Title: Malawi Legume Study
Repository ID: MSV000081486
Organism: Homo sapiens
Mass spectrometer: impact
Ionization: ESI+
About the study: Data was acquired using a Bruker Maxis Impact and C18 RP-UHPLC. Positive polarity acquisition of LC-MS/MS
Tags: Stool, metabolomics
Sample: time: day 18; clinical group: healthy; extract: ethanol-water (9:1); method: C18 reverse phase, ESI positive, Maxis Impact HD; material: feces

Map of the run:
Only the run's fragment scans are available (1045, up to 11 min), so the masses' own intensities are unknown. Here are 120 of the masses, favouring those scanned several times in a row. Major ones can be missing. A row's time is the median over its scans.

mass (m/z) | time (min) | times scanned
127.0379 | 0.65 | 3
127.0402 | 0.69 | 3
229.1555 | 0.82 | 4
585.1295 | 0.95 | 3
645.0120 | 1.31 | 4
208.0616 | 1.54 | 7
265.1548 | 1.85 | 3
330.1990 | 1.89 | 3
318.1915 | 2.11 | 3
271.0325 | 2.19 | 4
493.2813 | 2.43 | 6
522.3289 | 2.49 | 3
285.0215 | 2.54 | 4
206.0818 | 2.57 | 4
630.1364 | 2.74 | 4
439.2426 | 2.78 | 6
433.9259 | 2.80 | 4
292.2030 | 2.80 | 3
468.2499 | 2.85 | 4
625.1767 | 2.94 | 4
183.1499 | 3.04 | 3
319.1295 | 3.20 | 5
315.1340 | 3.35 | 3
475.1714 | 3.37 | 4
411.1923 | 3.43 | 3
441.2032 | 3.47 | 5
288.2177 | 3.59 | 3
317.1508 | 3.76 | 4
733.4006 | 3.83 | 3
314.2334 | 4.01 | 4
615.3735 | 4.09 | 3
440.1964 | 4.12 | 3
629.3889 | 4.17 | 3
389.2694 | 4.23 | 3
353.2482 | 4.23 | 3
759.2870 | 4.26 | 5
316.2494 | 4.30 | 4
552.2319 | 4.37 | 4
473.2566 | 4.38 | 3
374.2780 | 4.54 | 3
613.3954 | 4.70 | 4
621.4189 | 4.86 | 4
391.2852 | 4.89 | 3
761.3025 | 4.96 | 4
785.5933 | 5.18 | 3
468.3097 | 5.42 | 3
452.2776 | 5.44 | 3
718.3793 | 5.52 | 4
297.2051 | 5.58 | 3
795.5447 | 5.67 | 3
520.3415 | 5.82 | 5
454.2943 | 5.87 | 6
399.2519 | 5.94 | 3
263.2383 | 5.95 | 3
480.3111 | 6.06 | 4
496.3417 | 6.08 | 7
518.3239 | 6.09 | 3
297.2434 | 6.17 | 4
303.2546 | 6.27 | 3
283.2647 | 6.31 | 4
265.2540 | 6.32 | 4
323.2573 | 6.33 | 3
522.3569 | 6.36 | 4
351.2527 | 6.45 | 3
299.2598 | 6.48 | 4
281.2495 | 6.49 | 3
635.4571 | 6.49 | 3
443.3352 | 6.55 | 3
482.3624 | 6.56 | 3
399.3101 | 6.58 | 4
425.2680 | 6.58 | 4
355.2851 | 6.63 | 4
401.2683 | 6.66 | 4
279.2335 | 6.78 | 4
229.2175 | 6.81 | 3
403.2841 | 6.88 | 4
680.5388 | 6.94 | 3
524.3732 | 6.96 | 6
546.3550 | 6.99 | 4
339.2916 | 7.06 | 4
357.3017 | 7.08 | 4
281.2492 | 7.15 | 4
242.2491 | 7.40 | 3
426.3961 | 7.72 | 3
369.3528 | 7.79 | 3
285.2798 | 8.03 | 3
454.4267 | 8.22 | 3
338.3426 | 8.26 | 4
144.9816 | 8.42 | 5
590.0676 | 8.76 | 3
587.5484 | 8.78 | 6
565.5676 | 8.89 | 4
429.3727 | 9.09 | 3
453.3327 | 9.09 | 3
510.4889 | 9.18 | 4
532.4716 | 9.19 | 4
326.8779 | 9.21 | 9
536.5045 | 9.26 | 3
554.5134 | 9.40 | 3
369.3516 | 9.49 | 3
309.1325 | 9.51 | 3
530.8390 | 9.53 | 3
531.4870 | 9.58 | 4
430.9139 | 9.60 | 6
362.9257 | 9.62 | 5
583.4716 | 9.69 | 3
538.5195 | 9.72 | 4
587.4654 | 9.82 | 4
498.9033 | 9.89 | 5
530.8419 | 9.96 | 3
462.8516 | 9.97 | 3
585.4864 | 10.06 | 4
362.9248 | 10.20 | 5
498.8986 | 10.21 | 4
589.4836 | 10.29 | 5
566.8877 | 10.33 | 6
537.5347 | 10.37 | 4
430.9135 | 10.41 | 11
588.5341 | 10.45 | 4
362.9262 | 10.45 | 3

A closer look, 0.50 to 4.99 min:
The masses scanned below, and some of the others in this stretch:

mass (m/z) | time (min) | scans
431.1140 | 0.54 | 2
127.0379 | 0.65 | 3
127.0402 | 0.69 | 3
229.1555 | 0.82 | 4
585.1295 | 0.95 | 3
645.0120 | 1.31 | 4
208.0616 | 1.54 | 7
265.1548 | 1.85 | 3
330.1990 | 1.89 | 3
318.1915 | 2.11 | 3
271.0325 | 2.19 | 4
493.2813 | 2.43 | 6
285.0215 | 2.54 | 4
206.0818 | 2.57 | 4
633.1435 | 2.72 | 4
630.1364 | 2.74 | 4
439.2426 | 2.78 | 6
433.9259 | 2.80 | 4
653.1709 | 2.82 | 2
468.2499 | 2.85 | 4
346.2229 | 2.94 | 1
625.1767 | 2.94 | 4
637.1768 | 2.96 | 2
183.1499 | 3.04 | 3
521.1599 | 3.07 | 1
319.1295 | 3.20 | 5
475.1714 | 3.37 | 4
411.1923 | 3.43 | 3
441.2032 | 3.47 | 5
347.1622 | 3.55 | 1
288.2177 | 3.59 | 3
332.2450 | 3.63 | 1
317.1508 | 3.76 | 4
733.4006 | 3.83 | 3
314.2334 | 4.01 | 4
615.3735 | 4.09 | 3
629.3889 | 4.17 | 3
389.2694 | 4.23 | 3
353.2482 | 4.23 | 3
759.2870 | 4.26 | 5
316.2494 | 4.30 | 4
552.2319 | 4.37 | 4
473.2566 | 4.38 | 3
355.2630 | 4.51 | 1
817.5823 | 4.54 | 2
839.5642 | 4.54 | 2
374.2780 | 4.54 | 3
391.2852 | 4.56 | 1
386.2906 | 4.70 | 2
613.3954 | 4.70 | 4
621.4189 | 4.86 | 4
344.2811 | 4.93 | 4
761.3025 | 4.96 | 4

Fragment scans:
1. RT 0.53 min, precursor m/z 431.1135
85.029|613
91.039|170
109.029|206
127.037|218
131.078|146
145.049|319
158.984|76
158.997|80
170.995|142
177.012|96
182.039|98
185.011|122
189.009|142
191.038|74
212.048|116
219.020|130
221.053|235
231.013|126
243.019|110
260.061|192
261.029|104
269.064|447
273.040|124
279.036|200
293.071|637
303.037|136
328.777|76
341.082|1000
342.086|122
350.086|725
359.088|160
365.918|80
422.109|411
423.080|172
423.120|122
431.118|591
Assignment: Losses from the precursor: C6H10O5 to 269.064. Tentative formulas, best first: C17H23N2O9S+, score 0.10.

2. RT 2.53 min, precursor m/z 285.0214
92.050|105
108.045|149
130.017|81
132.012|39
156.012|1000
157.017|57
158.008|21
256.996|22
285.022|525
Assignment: [M+H]+ of C10H9ClN4O2S. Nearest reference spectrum Sulfachloropyridazine, Nc1ccc(S(=O)(=O)Nc2ccc(Cl)nn2)cc1; the fit is partial, so an isomer is as likely. Alternative with the same formula: Sulfaclozine (Nc1ccc(S(=O)(=O)Nc2cncc(Cl)n2)cc1). (Benzenoids > Benzene and substituted derivatives).
Annotated peaks: 285.022: C10H10ClN4O2S+ precursor; 156.012: C6H6NO2S+; 130.017: C4H5ClN3+; 108.045: C6H6NO+; 92.050: C6H6N+

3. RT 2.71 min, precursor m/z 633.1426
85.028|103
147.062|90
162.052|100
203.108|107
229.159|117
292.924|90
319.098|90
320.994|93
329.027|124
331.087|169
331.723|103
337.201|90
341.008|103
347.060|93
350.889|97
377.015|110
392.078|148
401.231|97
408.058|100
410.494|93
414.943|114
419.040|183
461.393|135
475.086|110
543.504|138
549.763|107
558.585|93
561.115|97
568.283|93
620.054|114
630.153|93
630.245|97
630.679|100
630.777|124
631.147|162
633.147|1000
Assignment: [M+Na]+ of C27H30O16; a weak lead is RUTIN, CC1OC(OCC2OC(Oc3c(-c4ccc(O)c(O)c4)oc4cc(O)cc(O)c4c3=O)C(O)C(O)C2O)C(O)C(O)C1O or something close to it. Estimated probability 0.54. Likely class: Flavonoids. A better scan would help confirm this.
Annotated peaks: 633.147: C27H30NaO16+ precursor; 419.040: C13H16NaO14+; 331.087: C10H19O12+; 203.108: C13H15O2+
Candidates for C27H30O16 [M+Na]+, with the chance of each: RUTIN, CC1OC(OCC2OC(Oc3c(-c4ccc(O)c(O)c4)oc4cc(O)cc(O)c4c3=O)C(O)C(O)C2O)C(O)C(O)C1O (0.20); CC1OC(OC2C(O)C(CO)OC(Oc3cc(O)c4c(=O)c(O)c(-c5ccc(O)c(O)c5)oc4c3)C2O)C(O)C(O)C1O (0.04); CC1OC(OCC2OC(O)C(O)C(O)C2O)C(O)C(Oc2c(-c3ccc(O)c(O)c3)oc3cc(O)cc(O)c3c2=O)C1O (0.03); something else (0.73)

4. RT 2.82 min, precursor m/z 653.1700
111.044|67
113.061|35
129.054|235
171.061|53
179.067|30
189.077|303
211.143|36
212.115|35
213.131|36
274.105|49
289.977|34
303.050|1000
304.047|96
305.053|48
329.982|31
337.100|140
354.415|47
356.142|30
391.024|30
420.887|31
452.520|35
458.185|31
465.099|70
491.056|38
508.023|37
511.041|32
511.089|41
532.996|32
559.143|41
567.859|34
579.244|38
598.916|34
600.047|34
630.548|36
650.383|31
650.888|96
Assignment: C29H33O17+; most likely C29H32O17 as [M+H]+. No structure assigned. Estimated probability 0.71. Likely class: Flavonoids.
Annotated peaks: 559.143: C27H27O13+; 511.089: C18H23O17+; 465.099: C21H21O12+; 303.050: C15H11O7+; 189.077: C8H13O5+; 129.054: C6H9O3+; 111.044: C6H7O2+

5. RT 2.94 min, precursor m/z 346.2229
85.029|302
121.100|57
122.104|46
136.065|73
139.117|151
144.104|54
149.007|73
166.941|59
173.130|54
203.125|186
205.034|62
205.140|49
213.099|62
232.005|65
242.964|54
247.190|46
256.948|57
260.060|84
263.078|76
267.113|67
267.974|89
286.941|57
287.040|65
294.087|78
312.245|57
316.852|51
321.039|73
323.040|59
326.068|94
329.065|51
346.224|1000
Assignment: [M+H]+ of CAR 10:1;O2, C17H31NO6 (rule-based lipid annotation). Only the carbons, unsaturation and extra oxygens of the chain are known.
Annotated peaks: 346.224: C17H32NO6+ precursor; 247.190: C13H27O4+; 149.007: C4H5O6+; 144.104: C7H14NO2+; 121.100: C9H13+; 85.029: C4H5O2+

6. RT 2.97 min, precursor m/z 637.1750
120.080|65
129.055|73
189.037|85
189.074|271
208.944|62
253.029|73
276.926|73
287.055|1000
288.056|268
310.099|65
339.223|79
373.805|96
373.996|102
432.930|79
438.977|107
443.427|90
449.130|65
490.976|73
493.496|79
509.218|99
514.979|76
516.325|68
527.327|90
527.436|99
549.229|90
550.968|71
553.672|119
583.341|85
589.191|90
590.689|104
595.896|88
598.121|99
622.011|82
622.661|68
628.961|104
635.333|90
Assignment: Tentative composition C29H33O16+. Estimated probability 0.55. Likely class: Flavonoids.
Annotated peaks: 449.130: C18H25O13+; 287.055: C15H11O6+; 189.074: C8H13O5+; 129.055: C6H9O3+

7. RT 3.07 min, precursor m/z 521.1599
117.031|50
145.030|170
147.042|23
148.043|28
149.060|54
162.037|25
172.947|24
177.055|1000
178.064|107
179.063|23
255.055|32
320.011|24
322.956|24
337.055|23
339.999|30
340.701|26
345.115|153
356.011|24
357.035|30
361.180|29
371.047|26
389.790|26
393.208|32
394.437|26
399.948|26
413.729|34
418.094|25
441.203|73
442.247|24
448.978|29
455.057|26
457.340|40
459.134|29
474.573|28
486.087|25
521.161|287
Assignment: C24H29N2O9S+; most likely C24H28N2O9S as [M+H]+. No structure assigned. Estimated probability 0.91. Likely class: Cinnamic acids and derivatives.
Annotated peaks: 521.161: C24H29N2O9S+ precursor; 441.203: C24H29N2O6+; 177.055: C10H9O3+; 149.060: C9H9O2+; 145.030: C9H5O2+; 117.031: C3H5N2O3+
Candidates for C24H28N2O9S [M+H]+, with the chance of each: COc1cc(C=CC(=O)NCCCCNC(=O)C=Cc2ccc(OS(=O)(=O)O)c(OC)c2)ccc1O (in silico) (0.14); something else (0.86)

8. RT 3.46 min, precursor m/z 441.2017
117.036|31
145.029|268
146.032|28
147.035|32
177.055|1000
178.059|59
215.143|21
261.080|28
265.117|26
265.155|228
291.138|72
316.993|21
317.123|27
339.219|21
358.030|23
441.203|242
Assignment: Tentative: Diferuloyl putrescine (C24H28N2O6, [M+H]+), COc1cc(C=CC(=O)NCCCCNC(=O)C=Cc2ccc(O)c(OC)c2)ccc1O, or a close isomer. Class: Benzenoids > Phenols.
Annotated peaks: 441.203: C24H29N2O6+ precursor; 291.138: C20H19O2+; 265.155: C14H21N2O3+; 177.055: C10H9O3+; 145.029: C9H5O2+; 117.036: C8H5O+

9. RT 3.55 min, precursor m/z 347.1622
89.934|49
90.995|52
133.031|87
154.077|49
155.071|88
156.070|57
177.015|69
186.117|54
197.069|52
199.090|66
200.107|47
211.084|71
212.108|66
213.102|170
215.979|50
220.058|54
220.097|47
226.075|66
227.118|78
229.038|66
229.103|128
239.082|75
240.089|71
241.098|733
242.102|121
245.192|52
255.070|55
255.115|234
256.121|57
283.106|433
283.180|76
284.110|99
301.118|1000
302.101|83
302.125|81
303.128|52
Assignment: C18H23N2O5+; most likely C18H22N2O5 as [M+H]+. No structure assigned. Estimated probability 0.91.
Annotated peaks: 302.101: C16H16NO5+; 301.118: C16H17N2O4+; 283.106: C16H15N2O3+; 255.115: C15H15N2O2+; 241.098: C14H13N2O2+; 240.089: C11H14NO5+; 227.118: C14H15N2O+; 220.097: C12H14NO3+; 213.102: C13H13N2O+; 212.108: C14H14NO+; 200.107: C13H14NO+; 197.069: C12H9N2O+; 155.071: C8H11O3+

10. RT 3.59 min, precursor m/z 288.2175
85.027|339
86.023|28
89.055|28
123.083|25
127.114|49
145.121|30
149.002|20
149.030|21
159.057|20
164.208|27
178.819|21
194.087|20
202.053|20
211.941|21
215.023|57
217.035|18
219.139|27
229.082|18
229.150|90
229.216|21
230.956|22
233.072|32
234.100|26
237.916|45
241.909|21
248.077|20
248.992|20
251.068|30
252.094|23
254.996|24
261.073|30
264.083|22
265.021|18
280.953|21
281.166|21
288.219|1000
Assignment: Ion formula C15H30NO4+; adduct and structure open. Estimated probability 0.99. Likely class: Fatty Acyls.
Annotated peaks: 288.219: C15H30NO4+ precursor; 229.216: C14H29O2+; 145.121: C8H17O2+; 127.114: C8H15O+; 86.023: C3H4NO2+; 85.027: C4H5O2+

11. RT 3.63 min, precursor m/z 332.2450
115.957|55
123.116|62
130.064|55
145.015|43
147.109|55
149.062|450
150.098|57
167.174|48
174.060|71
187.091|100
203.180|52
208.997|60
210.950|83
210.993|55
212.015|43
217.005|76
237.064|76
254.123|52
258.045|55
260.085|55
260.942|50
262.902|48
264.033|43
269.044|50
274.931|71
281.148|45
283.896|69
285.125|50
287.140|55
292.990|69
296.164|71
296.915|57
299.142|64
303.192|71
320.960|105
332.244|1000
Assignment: Tentative composition C17H34NO5+. This ion alone may not settle the call.

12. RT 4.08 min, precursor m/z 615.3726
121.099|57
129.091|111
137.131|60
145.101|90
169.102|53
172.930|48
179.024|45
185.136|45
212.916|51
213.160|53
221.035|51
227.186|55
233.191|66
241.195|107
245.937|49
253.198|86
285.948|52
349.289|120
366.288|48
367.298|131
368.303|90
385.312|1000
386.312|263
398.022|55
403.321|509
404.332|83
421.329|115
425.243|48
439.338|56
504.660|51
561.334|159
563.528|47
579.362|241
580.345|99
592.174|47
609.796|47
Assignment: C32H55O11+; most likely C32H54O11 as [M+H]+. No structure assigned. Estimated probability 0.92. Likely class: Steroids and steroid derivatives.
Annotated peaks: 561.334: C28H49O11+; 439.338: C26H47O5+; 425.243: C19H37O10+; 421.329: C26H45O4+; 403.321: C26H43O3+; 385.312: C26H41O2+; 253.198: C19H25+; 241.195: C18H25+; 233.191: C16H25O+; 169.102: C13H13+; 145.101: C11H13+; 137.131: C10H17+; 129.091: C7H13O2+

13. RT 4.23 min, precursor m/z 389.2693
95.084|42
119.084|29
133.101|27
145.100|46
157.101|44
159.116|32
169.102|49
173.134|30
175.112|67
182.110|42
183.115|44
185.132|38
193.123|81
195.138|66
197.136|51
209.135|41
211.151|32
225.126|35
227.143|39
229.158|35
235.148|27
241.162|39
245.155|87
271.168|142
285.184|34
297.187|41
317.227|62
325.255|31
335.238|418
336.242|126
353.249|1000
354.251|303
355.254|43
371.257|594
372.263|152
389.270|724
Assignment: Ion formula C24H37O4+; adduct and structure open. Estimated probability 1.00. Likely class: Steroids and steroid derivatives.
Annotated peaks: 389.270: C24H37O4+ precursor; 371.257: C24H35O3+; 353.249: C24H33O2+; 335.238: C24H31O+; 317.227: C24H29+; 271.168: C18H23O2+; 245.155: C16H21O2+; 209.135: C16H17+; 195.138: C12H19O2+; 193.123: C12H17O2+; 183.115: C14H15+; 175.112: C12H15O+; 169.102: C13H13+; 157.101: C12H13+; 145.100: C11H13+; 95.084: C7H11+

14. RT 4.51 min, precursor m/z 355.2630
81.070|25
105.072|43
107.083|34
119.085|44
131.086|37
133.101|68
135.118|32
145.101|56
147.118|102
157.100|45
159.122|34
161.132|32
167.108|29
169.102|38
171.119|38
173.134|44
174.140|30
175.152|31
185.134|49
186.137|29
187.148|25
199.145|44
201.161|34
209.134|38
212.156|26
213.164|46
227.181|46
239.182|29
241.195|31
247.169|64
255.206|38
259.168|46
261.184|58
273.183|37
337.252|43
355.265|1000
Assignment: Ion formula C24H35O2+; adduct and structure open. Estimated probability 1.00. Likely class: Steroids and steroid derivatives.
Annotated peaks: 355.265: C24H35O2+ precursor; 337.252: C24H33O+; 273.183: C18H25O2+; 261.184: C17H25O2+; 259.168: C17H23O2+; 247.169: C16H23O2+; 241.195: C18H25+; 239.182: C18H23+; 227.181: C17H23+; 213.164: C16H21+; 209.134: C16H17+; 187.148: C14H19+; 185.134: C14H17+; 173.134: C13H17+; 171.119: C13H15+; 169.102: C13H13+; 167.108: C10H15O2+; 161.132: C12H17+; 157.100: C12H13+; 147.118: C11H15+; 145.101: C11H13+; 135.118: C10H15+; 133.101: C10H13+; 131.086: C10H11+; 119.085: C9H11+; 105.072: C8H9+; 81.070: C6H9+

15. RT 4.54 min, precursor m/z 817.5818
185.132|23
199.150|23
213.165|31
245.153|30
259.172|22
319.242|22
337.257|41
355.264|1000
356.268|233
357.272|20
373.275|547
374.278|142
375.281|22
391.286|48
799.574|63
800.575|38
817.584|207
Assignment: Tentative composition C48H81O10+. Estimated probability 0.72.
Annotated peaks: 817.584: C48H81O10+ precursor; 799.574: C48H79O9+; 391.286: C24H39O4+; 373.275: C24H37O3+; 355.264: C24H35O2+

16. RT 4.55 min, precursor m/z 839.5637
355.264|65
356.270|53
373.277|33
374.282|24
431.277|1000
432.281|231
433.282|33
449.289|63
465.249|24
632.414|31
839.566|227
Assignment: Ion formula C48H80NaO10+; adduct and structure open. Estimated probability 1.00. Likely class: Steroids and steroid derivatives.

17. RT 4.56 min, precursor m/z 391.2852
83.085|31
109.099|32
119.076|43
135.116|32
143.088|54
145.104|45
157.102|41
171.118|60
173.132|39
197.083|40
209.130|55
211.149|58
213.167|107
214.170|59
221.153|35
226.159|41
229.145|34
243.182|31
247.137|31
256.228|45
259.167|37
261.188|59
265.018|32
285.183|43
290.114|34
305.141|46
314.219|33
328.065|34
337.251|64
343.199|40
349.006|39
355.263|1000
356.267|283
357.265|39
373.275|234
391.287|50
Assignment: C24H39O4+; most likely C24H38O4 as [M+H]+. No structure assigned. Estimated probability 0.90. Likely class: Steroids and steroid derivatives.
Annotated peaks: 391.287: C24H39O4+ precursor; 373.275: C24H37O3+; 355.263: C24H35O2+; 337.251: C24H33O+; 261.188: C17H25O2+; 213.167: C16H21+; 211.149: C16H19+; 197.083: C10H13O4+; 171.118: C13H15+; 157.102: C12H13+; 143.088: C11H11+

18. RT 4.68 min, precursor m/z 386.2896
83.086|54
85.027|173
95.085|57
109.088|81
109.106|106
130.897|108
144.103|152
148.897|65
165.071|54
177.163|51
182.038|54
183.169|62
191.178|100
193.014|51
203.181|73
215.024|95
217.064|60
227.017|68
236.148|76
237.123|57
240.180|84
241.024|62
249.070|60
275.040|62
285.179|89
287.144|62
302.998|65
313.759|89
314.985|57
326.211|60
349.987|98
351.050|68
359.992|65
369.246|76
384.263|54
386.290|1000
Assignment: Lipid: CAR 14:1;O (C21H39NO5, [M+H]+).
Annotated peaks: 386.290: C21H40NO5+ precursor; 236.148: C10H22NO5+; 203.181: C15H23+; 191.178: C14H23+; 177.163: C13H21+; 165.071: C13H9+; 144.103: C7H14NO2+; 95.085: C7H11+; 85.027: C4H5O2+; 83.086: C6H11+

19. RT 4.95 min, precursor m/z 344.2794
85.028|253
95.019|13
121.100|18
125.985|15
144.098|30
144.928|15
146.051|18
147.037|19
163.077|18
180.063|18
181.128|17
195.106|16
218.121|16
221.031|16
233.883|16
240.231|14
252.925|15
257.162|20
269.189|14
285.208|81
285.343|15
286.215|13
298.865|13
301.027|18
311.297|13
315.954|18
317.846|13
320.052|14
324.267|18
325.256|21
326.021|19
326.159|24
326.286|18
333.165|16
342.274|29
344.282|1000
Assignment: Ion formula C19H38NO4+; adduct and structure open. Estimated probability 0.98. Likely class: Fatty Acyls.
Annotated peaks: 344.282: C19H38NO4+ precursor; 285.208: C16H29O4+; 240.231: C15H30NO+; 163.077: C10H11O2+; 121.100: C9H13+; 85.028: C4H5O2+

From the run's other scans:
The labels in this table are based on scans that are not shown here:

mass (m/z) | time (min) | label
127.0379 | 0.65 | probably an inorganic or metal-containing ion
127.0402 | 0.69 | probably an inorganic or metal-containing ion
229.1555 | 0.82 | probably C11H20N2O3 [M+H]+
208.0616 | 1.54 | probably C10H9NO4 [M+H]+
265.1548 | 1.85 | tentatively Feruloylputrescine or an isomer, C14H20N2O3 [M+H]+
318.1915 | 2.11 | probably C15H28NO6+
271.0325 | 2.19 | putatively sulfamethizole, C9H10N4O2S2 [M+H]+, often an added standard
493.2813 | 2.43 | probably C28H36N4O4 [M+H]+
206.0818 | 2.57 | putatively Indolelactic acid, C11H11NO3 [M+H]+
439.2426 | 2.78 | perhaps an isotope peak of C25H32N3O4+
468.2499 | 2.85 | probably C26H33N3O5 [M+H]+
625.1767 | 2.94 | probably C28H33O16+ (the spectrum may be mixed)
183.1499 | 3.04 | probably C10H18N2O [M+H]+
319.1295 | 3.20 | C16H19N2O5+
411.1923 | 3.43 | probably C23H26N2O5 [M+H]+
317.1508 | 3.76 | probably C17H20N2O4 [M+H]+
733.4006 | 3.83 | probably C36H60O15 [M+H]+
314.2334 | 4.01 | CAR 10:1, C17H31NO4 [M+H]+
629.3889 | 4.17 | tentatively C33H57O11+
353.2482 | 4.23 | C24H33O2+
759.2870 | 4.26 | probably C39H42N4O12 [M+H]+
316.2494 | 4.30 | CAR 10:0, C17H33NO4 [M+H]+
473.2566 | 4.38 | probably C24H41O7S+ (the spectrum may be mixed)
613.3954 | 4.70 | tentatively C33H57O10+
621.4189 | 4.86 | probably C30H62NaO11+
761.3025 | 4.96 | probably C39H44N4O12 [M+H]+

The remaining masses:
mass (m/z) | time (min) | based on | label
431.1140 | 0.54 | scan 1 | no label
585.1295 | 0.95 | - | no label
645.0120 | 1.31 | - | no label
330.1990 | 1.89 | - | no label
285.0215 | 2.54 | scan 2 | tentatively Sulfachloropyridazine or an isomer, C10H9ClN4O2S [M+H]+, often an added standard
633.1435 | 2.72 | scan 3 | tentatively RUTIN or an isomer, C27H30O16 [M+Na]+
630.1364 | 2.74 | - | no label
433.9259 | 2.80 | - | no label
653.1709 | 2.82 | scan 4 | probably C29H32O17 [M+H]+
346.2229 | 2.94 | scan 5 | CAR 10:1;O2, C17H31NO6 [M+H]+
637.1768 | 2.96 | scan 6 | tentatively C29H33O16+
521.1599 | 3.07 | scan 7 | probably C24H28N2O9S [M+H]+
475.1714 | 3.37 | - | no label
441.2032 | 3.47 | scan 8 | tentatively Diferuloyl putrescine or an isomer, C24H28N2O6 [M+H]+
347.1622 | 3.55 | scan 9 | probably C18H22N2O5 [M+H]+
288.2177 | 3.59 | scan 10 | C15H30NO4+
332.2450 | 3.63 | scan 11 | tentatively C17H34NO5+
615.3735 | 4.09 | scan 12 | probably C32H54O11 [M+H]+
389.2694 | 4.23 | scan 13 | C24H37O4+
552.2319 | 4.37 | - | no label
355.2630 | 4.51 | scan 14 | C24H35O2+
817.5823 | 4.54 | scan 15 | tentatively C48H81O10+
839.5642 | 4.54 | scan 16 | C48H80NaO10+
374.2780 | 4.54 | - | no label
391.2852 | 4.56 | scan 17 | probably C24H38O4 [M+H]+
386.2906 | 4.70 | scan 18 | CAR 14:1;O, C21H39NO5 [M+H]+
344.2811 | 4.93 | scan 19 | C19H38NO4+